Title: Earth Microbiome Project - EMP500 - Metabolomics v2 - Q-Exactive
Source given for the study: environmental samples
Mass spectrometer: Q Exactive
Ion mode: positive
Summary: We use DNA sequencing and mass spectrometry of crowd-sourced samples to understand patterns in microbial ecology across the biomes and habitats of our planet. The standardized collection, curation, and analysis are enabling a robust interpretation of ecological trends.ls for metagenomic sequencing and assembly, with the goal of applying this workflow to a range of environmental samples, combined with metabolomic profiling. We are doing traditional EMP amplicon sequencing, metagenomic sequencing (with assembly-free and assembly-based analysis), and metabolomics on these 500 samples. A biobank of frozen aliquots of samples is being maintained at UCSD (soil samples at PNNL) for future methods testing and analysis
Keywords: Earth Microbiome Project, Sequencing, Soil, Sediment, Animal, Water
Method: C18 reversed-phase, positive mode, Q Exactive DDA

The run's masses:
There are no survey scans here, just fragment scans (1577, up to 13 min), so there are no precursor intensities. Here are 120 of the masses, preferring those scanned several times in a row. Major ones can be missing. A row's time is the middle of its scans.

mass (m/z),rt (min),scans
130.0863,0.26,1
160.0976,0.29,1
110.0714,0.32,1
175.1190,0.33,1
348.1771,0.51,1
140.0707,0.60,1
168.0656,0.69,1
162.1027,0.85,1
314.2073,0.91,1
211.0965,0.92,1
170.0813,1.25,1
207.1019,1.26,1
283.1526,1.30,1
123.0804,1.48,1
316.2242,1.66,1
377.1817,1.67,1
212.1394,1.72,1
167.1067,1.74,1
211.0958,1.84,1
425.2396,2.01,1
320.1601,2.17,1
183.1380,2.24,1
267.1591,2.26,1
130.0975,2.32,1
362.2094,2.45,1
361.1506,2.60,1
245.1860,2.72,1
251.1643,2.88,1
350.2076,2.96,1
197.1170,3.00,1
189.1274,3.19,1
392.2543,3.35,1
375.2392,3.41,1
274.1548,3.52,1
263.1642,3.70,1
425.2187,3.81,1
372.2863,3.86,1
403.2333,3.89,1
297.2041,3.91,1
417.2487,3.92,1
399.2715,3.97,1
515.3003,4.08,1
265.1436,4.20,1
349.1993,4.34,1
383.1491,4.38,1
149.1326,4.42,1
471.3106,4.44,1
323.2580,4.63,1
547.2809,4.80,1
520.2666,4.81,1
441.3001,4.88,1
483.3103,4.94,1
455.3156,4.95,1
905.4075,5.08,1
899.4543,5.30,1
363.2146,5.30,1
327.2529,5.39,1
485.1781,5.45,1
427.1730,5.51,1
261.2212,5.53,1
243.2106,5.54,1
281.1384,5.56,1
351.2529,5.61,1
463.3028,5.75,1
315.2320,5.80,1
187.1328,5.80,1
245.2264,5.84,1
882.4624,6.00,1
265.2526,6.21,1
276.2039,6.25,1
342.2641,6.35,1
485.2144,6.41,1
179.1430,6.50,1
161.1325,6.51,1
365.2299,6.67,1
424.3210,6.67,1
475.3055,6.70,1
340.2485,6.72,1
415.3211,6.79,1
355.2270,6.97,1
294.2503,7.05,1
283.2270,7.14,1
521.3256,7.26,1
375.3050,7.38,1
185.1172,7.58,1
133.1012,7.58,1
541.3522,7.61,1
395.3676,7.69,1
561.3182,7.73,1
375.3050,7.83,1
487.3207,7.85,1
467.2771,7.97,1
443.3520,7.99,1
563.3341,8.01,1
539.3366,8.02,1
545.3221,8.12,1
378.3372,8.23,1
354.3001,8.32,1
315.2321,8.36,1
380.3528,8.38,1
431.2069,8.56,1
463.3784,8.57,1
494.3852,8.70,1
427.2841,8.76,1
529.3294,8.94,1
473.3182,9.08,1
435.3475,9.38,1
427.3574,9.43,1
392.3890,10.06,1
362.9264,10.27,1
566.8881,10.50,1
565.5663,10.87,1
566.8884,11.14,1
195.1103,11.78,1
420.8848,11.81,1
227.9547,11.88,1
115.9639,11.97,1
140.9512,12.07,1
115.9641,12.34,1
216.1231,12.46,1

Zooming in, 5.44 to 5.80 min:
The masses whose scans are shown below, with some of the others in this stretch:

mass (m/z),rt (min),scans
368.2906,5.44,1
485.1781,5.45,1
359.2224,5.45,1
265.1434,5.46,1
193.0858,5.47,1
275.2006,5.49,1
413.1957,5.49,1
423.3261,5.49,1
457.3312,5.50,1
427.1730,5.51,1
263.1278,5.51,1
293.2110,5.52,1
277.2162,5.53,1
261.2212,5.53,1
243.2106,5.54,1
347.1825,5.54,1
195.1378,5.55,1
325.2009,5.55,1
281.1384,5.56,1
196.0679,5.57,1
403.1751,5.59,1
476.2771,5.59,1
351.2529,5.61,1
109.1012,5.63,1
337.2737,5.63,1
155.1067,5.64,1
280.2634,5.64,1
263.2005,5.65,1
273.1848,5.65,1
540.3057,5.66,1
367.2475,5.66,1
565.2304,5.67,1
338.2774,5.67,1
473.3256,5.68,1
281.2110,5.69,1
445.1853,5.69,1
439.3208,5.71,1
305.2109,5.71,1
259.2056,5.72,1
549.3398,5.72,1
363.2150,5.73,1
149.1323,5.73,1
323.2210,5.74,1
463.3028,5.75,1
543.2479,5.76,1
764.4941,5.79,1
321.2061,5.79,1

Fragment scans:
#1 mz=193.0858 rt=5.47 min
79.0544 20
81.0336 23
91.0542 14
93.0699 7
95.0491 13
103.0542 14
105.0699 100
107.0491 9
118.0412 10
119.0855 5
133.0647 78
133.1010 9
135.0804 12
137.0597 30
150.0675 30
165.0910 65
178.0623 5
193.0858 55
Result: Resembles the [M+H-H2O]+ spectrum of 1-acetyl-2,4-dimethoxybenzene (COc1ccc(C(C)=O)c(OC)c1, m/z 163.0754); the precursor differs by +CH2O. That gives C11H13O3+. The link is tentative.
Peak assignments:
- 193.0858 = precursor
- 165.0910 = C10H13O2+ (loss of CO)
- 150.0675 = C9H10O2+•
- 137.0597 = C8H9O2+ (loss of C3H4O)
- 135.0804 = C9H11O+ (loss of C2H2O2)
- 133.0647 = C9H9O+ (loss of C2H4O2)
- 118.0412 = C8H6O+•
- 107.0491 = C7H7O+ (loss of C4H6O2)
- 105.0699 = C8H9+ (loss of C3H4O3)
- 103.0542 = C8H7+ (loss of C3H6O3)
- 95.0491 = C6H7O+ (loss of C5H6O2)
- 91.0542 = C7H7+ (loss of C4H6O3)
- 79.0544 = C6H7+ (loss of C5H6O3)

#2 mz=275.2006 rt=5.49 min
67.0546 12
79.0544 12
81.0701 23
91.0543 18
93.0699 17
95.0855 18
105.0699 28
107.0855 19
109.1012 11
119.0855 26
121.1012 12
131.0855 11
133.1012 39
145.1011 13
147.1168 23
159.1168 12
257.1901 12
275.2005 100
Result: Composition C18H27O2+; not identified further. Class: Fatty Acyls.
Peak assignments:
- 275.2005 = precursor
- 257.1901 = C18H25O+ (loss of H2O)
- 159.1168 = C12H15+ (loss of C6H12O2)
- 147.1168 = C11H15+ (loss of C7H12O2)
- 145.1011 = C11H13+ (loss of C7H14O2)
- 131.0855 = C10H11+ (loss of C8H16O2)
- 119.0855 = C9H11+ (loss of C9H16O2)
- 109.1012 = C8H13+ (loss of C10H14O2)
- 107.0855 = C8H11+ (loss of C10H16O2)
- 105.0699 = C8H9+ (loss of C10H18O2)
- 95.0855 = C7H11+ (loss of C11H16O2)
- 93.0699 = C7H9+ (loss of C11H18O2)
- 91.0543 = C7H7+ (loss of C11H20O2)
- 81.0701 = C6H9+ (loss of C12H18O2)
- 79.0544 = C6H7+ (loss of C12H20O2)
- 67.0546 = C5H7+

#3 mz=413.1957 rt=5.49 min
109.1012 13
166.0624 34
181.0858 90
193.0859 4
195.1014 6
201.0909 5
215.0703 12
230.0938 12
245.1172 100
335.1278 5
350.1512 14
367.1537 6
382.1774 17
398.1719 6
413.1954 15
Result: Composition C24H29O6+; not identified further.
Peak assignments:
- 413.1954 = precursor
- 382.1774 = C23H26O5+•
- 367.1537 = C22H23O5+ (loss of C2H6O)
- 350.1512 = C22H22O4+•
- 335.1278 = C21H19O4+
- 245.1172 = C15H17O3+ (loss of C9H12O3)
- 230.0938 = C14H14O3+•
- 215.0703 = C13H11O3+ (loss of C11H18O3)
- 201.0909 = C13H13O2+
- 195.1014 = C11H15O3+
- 181.0858 = C10H13O3+
- 166.0624 = C9H10O3+•
- 109.1012 = C8H13+

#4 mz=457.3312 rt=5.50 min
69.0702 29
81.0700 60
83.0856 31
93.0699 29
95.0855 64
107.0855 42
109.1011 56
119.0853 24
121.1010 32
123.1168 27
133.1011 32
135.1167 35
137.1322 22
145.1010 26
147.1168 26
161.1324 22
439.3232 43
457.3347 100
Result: Low-mass fragments fit 161.1324 C12H17+, 147.1168 C11H15+, 145.1010 C11H13+, 137.1322 C10H17+, 123.1168 C9H15+, 119.0853 C9H11+, 109.1011 C8H13+, 107.0855 C8H11+, 95.0855 C7H11+, 93.0699 C7H9+, 83.0856 C6H11+, 81.0700 C6H9+, 69.0702 C5H9+. Formula: undetermined. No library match.

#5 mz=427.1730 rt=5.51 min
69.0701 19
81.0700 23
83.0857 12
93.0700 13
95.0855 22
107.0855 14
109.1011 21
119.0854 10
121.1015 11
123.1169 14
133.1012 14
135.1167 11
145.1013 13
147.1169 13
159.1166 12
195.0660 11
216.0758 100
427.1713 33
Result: Ion formula probably C22H28NaO7+.
Peak assignments:
- 427.1713 = precursor
- 216.0758 = C11H13NaO3+•
- 195.0660 = C10H11O4+
- 159.1166 = C12H15+
- 147.1169 = C11H15+
- 145.1013 = C11H13+
- 123.1169 = C9H15+
- 119.0854 = C9H11+
- 109.1011 = C8H13+
- 107.0855 = C8H11+
- 95.0855 = C7H11+
- 93.0700 = C7H9+
- 83.0857 = C6H11+
- 81.0700 = C6H9+
- 69.0701 = C5H9+

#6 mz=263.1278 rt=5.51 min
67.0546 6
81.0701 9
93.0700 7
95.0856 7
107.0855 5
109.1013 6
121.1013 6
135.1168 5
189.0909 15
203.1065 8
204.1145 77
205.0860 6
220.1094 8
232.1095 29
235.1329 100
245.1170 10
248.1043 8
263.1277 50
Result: Composition C15H19O4+; not identified further.
Peak assignments:
- 263.1277 = precursor
- 245.1170 = C15H17O3+ (loss of H2O)
- 235.1329 = C14H19O3+ (loss of CO)
- 232.1095 = C14H16O3+•
- 205.0860 = C12H13O3+ (loss of C3H6O)
- 204.1145 = C13H16O2+•
- 203.1065 = C13H15O2+ (loss of C2H4O2)
- 189.0909 = C12H13O2+ (loss of C3H6O2)
- 109.1013 = C8H13+ (loss of C7H6O4)
- 107.0855 = C8H11+ (loss of C7H8O4)
- 95.0856 = C7H11+ (loss of C8H8O4)
- 93.0700 = C7H9+ (loss of C8H10O4)
- 81.0701 = C6H9+ (loss of C9H10O4)
- 67.0546 = C5H7+ (loss of C10H12O4)

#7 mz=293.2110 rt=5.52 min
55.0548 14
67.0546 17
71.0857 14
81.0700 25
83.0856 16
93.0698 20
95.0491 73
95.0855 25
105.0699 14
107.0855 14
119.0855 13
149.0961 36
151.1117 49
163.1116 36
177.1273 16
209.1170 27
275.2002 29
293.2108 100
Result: Composition C18H29O3+; not identified further.
Peak assignments:
- 293.2108 = precursor
- 275.2002 = C18H27O2+ (loss of H2O)
- 209.1170 = C12H17O3+ (loss of C6H12)
- 177.1273 = C12H17O+ (loss of C6H12O2)
- 163.1116 = C11H15O+ (loss of C7H14O2)
- 151.1117 = C10H15O+ (loss of C8H14O2)
- 149.0961 = C10H13O+ (loss of C8H16O2)
- 119.0855 = C9H11+ (loss of C9H18O3)
- 107.0855 = C8H11+ (loss of C10H18O3)
- 105.0699 = C8H9+ (loss of C10H20O3)
- 95.0855 = C7H11+ (loss of C11H18O3)
- 95.0491 = C6H7O+ (loss of C12H22O2)
- 93.0698 = C7H9+
- 83.0856 = C6H11+
- 81.0700 = C6H9+
- 71.0857 = C5H11+
- 67.0546 = C5H7+
- 55.0548 = C4H7+

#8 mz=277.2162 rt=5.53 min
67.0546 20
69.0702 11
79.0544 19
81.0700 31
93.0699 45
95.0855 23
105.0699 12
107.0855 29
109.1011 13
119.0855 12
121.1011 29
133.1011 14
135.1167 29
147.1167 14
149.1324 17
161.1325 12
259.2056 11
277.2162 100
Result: Composition C18H29O2+; not identified further.
Peak assignments:
- 277.2162 = precursor
- 259.2056 = C18H27O+ (loss of H2O)
- 161.1325 = C12H17+ (loss of C6H12O2)
- 149.1324 = C11H17+ (loss of C7H12O2)
- 147.1167 = C11H15+ (loss of C7H14O2)
- 119.0855 = C9H11+ (loss of C9H18O2)
- 109.1011 = C8H13+ (loss of C10H16O2)
- 107.0855 = C8H11+ (loss of C10H18O2)
- 105.0699 = C8H9+ (loss of C10H20O2)
- 95.0855 = C7H11+ (loss of C11H18O2)
- 93.0699 = C7H9+ (loss of C11H20O2)
- 81.0700 = C6H9+ (loss of C12H20O2)
- 79.0544 = C6H7+ (loss of C12H22O2)
- 69.0702 = C5H9+
- 67.0546 = C5H7+

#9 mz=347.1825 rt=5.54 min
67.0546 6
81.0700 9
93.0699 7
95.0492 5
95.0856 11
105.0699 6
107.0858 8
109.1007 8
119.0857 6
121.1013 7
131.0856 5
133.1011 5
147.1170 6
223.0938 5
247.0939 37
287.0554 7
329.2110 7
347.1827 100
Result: Composition C18H28NaO5+; not identified further. Another ion of the same compound would help confirm this.
Peak assignments:
- 347.1827 = precursor
- 247.0939 = C12H16NaO4+ (loss of C6H12O)
- 223.0938 = C10H16NaO4+ (loss of C8H12O)
- 147.1170 = C11H15+
- 131.0856 = C10H11+
- 119.0857 = C9H11+
- 109.1007 = C8H13+
- 107.0858 = C8H11+
- 105.0699 = C8H9+
- 95.0856 = C7H11+
- 95.0492 = C6H7O+
- 93.0699 = C7H9+
- 81.0700 = C6H9+
- 67.0546 = C5H7+

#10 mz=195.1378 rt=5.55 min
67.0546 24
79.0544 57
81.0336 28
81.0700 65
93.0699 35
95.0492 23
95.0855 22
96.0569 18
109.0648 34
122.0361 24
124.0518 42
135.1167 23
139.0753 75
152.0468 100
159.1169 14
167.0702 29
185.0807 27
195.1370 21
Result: Composition C12H19O2+; not identified further.
Peak assignments:
- 195.1370 = precursor
- 159.1169 = C12H15+ (loss of 2 H2O)
- 139.0753 = C8H11O2+ (loss of C4H8)
- 124.0518 = C7H8O2+•
- 109.0648 = C7H9O+ (loss of C5H10O)
- 95.0855 = C7H11+ (loss of C5H8O2)
- 95.0492 = C6H7O+ (loss of C6H12O)
- 93.0699 = C7H9+ (loss of C5H10O2)
- 81.0700 = C6H9+ (loss of C6H10O2)
- 81.0336 = C5H5O+ (loss of C7H14O)
- 79.0544 = C6H7+ (loss of C6H12O2)
- 67.0546 = C5H7+ (loss of C7H12O2)

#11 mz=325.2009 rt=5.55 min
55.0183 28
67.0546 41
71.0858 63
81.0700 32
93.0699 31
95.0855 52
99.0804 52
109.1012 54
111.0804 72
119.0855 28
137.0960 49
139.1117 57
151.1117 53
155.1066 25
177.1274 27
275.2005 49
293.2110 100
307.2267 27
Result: Composition C18H29O5+; not identified further. This scan alone may not settle the call.
Peak assignments:
- 177.1274 = C12H17O+ (loss of C6H12O4)
- 155.1066 = C9H15O2+ (loss of C9H14O3)
- 151.1117 = C10H15O+ (loss of C8H14O4)
- 139.1117 = C9H15O+ (loss of C9H14O4)
- 137.0960 = C9H13O+ (loss of C9H16O4)
- 119.0855 = C9H11+
- 111.0804 = C7H11O+
- 109.1012 = C8H13+
- 99.0804 = C6H11O+
- 95.0855 = C7H11+
- 93.0699 = C7H9+
- 81.0700 = C6H9+
- 71.0858 = C5H11+
- 67.0546 = C5H7+
- 55.0183 = C3H3O+

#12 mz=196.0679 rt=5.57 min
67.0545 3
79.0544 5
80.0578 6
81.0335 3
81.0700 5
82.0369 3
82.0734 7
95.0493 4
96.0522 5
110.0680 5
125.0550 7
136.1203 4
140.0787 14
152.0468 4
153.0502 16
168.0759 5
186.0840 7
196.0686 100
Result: Ion formula probably C10H11O4+. What was isolated is the M+1 isotope of that ion.

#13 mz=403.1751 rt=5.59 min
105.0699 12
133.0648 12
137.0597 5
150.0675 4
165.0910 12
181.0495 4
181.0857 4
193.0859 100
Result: Composition C22H27O7+; not identified further.
Peak assignments:
- 193.0859 = C11H13O3+
- 181.0495 = C9H9O4+
- 165.0910 = C10H13O2+
- 137.0597 = C8H9O2+
- 133.0648 = C9H9O+
- 105.0699 = C8H9+

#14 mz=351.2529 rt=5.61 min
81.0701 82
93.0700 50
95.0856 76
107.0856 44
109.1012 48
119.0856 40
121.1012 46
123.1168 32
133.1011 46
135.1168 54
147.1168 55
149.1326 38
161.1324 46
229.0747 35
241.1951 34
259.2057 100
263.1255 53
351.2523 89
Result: A weak lead: MG 18:4, C21H34O4, [M+H]+.
Peak assignments:
- 351.2523 = precursor
- 259.2057 = C18H27O+ (loss of C3H8O3)
- 241.1951 = C18H25+
- 161.1324 = C12H17+ (loss of C9H18O4)
- 149.1326 = C11H17+
- 147.1168 = C11H15+
- 123.1168 = C9H15+
- 119.0856 = C9H11+
- 109.1012 = C8H13+
- 107.0856 = C8H11+
- 95.0856 = C7H11+
- 93.0700 = C7H9+
- 81.0701 = C6H9+

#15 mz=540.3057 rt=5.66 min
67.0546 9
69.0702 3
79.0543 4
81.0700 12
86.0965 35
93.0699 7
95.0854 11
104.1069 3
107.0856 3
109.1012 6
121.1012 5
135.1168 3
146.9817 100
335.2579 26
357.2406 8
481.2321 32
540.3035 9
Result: A weak lead: LPC 18:3, C26H48NO7P, [M+Na]+.
Peak assignments:
- 540.3035 = precursor
- 481.2321 = C23H39NaO7P+ (loss of C3H9N)
- 335.2579 = C21H35O3+
- 146.9817 = C2H5NaO4P+
- 109.1012 = C8H13+
- 95.0854 = C7H11+
- 93.0699 = C7H9+
- 86.0965 = C5H12N+
- 81.0700 = C6H9+
- 79.0543 = C6H7+
- 67.0546 = C5H7+

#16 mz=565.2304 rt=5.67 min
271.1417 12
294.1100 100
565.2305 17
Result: Ion formula probably C32H34N2NaO6+. Class: Benzodioxoles. Another ion of the same compound would help confirm this.
Peak assignments:
- 565.2305 = precursor
- 294.1100 = C16H17NNaO3+
- 271.1417 = C14H20N2NaO2+

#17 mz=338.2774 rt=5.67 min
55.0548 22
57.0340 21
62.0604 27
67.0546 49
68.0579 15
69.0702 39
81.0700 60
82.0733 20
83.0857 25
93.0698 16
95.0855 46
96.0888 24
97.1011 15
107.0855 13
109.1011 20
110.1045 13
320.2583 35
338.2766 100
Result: A weak lead: MG 18:2, C21H38O4, [M+H-H2O]+. What was isolated is the M+1 isotope of that ion.

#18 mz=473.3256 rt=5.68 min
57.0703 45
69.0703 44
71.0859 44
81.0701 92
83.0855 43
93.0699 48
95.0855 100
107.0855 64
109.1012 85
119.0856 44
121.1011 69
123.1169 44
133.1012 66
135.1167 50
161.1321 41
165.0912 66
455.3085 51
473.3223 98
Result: Tentative formulas, best first: C29H45O5+, score 0.84. Under C29H45O5+: assigned ions: 165.0912 C10H13O2+, 161.1321 C12H17+, 123.1169 C9H15+, 119.0856 C9H11+, 109.1012 C8H13+, 107.0855 C8H11+, 95.0855 C7H11+, 93.0699 C7H9+, 83.0855 C6H11+, 81.0701 C6H9+, 71.0859 C5H11+, 69.0703 C5H9+, 57.0703 C4H9+. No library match.

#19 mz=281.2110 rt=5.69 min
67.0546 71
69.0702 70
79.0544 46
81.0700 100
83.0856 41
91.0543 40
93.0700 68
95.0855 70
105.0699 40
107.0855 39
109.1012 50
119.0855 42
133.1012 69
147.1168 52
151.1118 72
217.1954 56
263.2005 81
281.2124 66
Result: C17H29O3+; most likely C17H28O3 as [M+H]+. No structure assigned.
Peak assignments:
- 281.2124 = precursor
- 263.2005 = C17H27O2+ (loss of H2O)
- 217.1954 = C16H25+ (loss of CH2O2 + H2O)
- 151.1118 = C10H15O+ (loss of C7H14O2)
- 147.1168 = C11H15+ (loss of C6H14O3)
- 119.0855 = C9H11+ (loss of C8H18O3)
- 109.1012 = C8H13+ (loss of C9H16O3)
- 107.0855 = C8H11+ (loss of C9H18O3)
- 105.0699 = C8H9+ (loss of C9H20O3)
- 95.0855 = C7H11+ (loss of C10H18O3)
- 93.0700 = C7H9+ (loss of C10H20O3)
- 91.0543 = C7H7+ (loss of C10H22O3)
- 83.0856 = C6H11+ (loss of C11H18O3)
- 81.0700 = C6H9+
- 79.0544 = C6H7+
- 69.0702 = C5H9+
- 67.0546 = C5H7+
Possible structures for C17H28O3 [M+H]+ (probability):
- 5-Pentyl-2-furanoctanoic acid, CCCCCc1ccc(CCCCCCCC(=O)O)o1 34%
- not listed 66%

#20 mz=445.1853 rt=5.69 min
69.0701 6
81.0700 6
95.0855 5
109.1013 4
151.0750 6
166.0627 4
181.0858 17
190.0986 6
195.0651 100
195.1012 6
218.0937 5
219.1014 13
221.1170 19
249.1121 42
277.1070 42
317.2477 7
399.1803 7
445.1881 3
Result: Ion formula probably C24H29O8+.
Peak assignments:
- 445.1881 = precursor
- 399.1803 = C23H27O6+ (loss of CH2O2)
- 277.1070 = C15H17O5+ (loss of C9H12O3)
- 249.1121 = C14H17O4+ (loss of C10H12O4)
- 221.1170 = C13H17O3+
- 219.1014 = C13H15O3+
- 195.1012 = C11H15O3+
- 195.0651 = C10H11O4+
- 181.0858 = C10H13O3+
- 151.0750 = C9H11O2+
- 95.0855 = C7H11+
- 81.0700 = C6H9+
- 69.0701 = C5H9+

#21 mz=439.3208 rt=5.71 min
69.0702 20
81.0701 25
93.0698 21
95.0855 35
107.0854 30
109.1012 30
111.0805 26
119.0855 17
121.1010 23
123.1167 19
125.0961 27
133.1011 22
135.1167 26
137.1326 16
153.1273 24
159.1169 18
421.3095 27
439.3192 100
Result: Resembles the [M+H]+ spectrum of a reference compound (CC(=CCCC(C)C1CCC2(C)C3=CCC4C(C)(C)C(=O)CCC4(C)C3CCC12C)C(=O)O, m/z 455.3520); the precursor differs by -CH4. Formula C29H42O3, [M+H]+. Treat the relationship as a lead only.
Peak assignments:
- 439.3192 = precursor
- 421.3095 = C29H41O2+ (loss of H2O)
- 159.1169 = C12H15+
- 137.1326 = C10H17+
- 123.1167 = C9H15+
- 119.0855 = C9H11+
- 111.0805 = C7H11O+
- 109.1012 = C8H13+
- 107.0854 = C8H11+
- 95.0855 = C7H11+
- 93.0698 = C7H9+
- 81.0701 = C6H9+
- 69.0702 = C5H9+

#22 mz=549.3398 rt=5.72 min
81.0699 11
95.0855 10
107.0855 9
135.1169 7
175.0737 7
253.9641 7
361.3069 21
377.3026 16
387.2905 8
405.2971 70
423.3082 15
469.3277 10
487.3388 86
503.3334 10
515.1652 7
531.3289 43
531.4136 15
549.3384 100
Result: C29H50NaO8+; most likely C29H50O8 as [M+Na]+. No structure assigned.
Peak assignments:
- 549.3384 = precursor
- 531.3289 = C29H48NaO7+ (loss of H2O)
- 503.3334 = C28H48NaO6+ (loss of CH2O2)
- 487.3388 = C28H48NaO5+ (loss of CH2O3)
- 469.3277 = C28H46NaO4+ (loss of CH4O4)
- 423.3082 = C23H44NaO5+ (loss of C6H6O3)
- 405.2971 = C23H42NaO4+ (loss of C6H8O4)
- 387.2905 = C25H39O3+
- 377.3026 = C22H42NaO3+ (loss of C7H8O5)
- 361.3069 = C22H42NaO2+ (loss of C7H8O6)
- 175.0737 = C9H12NaO2+
- 107.0855 = C8H11+
- 95.0855 = C7H11+
- 81.0699 = C6H9+

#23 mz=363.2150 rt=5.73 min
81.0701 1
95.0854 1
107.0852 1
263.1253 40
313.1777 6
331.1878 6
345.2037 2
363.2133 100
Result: Ion formula probably C19H32NaO5+. Another ion of the same compound would help confirm this.
Peak assignments:
- 363.2133 = precursor
- 345.2037 = C19H30NaO4+ (loss of H2O)
- 331.1878 = C18H28NaO4+ (loss of CH4O)
- 263.1253 = C13H20NaO4+ (loss of C6H12O)

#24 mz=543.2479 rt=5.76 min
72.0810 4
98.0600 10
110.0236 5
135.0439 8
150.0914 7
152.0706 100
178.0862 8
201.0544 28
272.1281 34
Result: Ion formula probably C32H35N2O6+. Class: Benzodioxoles.
Peak assignments:
- 272.1281 = C16H18NO3+
- 201.0544 = C12H9O3+
- 178.0862 = C10H12NO2+
- 152.0706 = C8H10NO2+
- 150.0914 = C9H12NO+
- 135.0439 = C8H7O2+
- 110.0236 = C5H4NO2+
- 98.0600 = C5H8NO+
- 72.0810 = C4H10N+
Possible structures (probability):
- Piperyline, O=C(C=CC=Cc1ccc2c(c1)OCO2)N1CCCC1 as [2M+H]+ 18%
- O=C(C1C(C=Cc2ccc3c(c2)OCO3)C(C=Cc2ccc3c(c2)OCO3)C1C(=O)N1CCCC1)N1CCCC1 as [M+H]+ (in silico) 11%
- O=C(C=CC1C(C=Cc2ccc3c(c2)OCO3)C(C(=O)N2CCCC2)C1c1ccc2c(c1)OCO2)N1CCCC1 as [M+H]+ (in silico) 3%
- not listed 68%

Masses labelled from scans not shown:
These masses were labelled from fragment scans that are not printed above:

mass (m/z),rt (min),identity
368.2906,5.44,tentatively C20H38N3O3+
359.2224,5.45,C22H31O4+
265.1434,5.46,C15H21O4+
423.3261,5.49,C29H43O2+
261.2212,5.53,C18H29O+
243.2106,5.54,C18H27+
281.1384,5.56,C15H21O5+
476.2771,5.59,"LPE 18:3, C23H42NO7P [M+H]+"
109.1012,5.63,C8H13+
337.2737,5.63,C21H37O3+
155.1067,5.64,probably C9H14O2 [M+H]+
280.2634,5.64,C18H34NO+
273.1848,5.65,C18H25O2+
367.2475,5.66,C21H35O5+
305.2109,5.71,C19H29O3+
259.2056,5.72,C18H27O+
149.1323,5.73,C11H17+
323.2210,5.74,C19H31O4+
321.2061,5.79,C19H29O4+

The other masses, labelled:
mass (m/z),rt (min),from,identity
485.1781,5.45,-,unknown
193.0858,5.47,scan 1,C11H13O3+
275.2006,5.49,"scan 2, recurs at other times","C18H27O2+ (perhaps background, or a peak's tail)"
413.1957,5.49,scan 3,C24H29O6+
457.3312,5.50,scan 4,unknown
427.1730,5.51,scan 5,tentatively C22H28NaO7+
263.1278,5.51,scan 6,C15H19O4+
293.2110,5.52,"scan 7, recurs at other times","C18H29O3+ (perhaps background, or a peak's tail)"
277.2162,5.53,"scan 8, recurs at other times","C18H29O2+ (perhaps background, or a peak's tail)"
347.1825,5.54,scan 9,probably C18H28NaO5+
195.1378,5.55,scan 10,C12H19O2+
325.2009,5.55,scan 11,probably C18H29O5+
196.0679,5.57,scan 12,perhaps an isotope peak of C10H11O4+
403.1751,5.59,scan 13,C22H27O7+
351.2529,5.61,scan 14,"tentatively MG 18:4, C21H34O4 [M+H]+"
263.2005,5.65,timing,probably [M+H-H2O]+ of the molecule that gives 281.2110 (C17H28O3)
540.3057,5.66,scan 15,"tentatively LPC 18:3, C26H48NO7P [M+Na]+"
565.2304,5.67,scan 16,tentatively C32H34N2NaO6+
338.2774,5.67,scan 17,perhaps an isotope peak of C21H37O3+
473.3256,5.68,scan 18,unknown
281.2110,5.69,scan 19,probably C17H28O3 [M+H]+
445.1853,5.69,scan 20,tentatively C24H29O8+
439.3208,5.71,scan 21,probably C29H42O3 [M+H]+
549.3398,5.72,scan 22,probably C29H50O8 [M+Na]+
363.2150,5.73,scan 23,tentatively C19H32NaO5+
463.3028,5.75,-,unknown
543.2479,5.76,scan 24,tentatively C32H35N2O6+
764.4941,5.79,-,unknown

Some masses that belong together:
- At 5.69 min, 2 masses probably come from one molecule, C17H28O3: 281.2110 [M+H]+ and 263.2005 [M+H-H2O]+.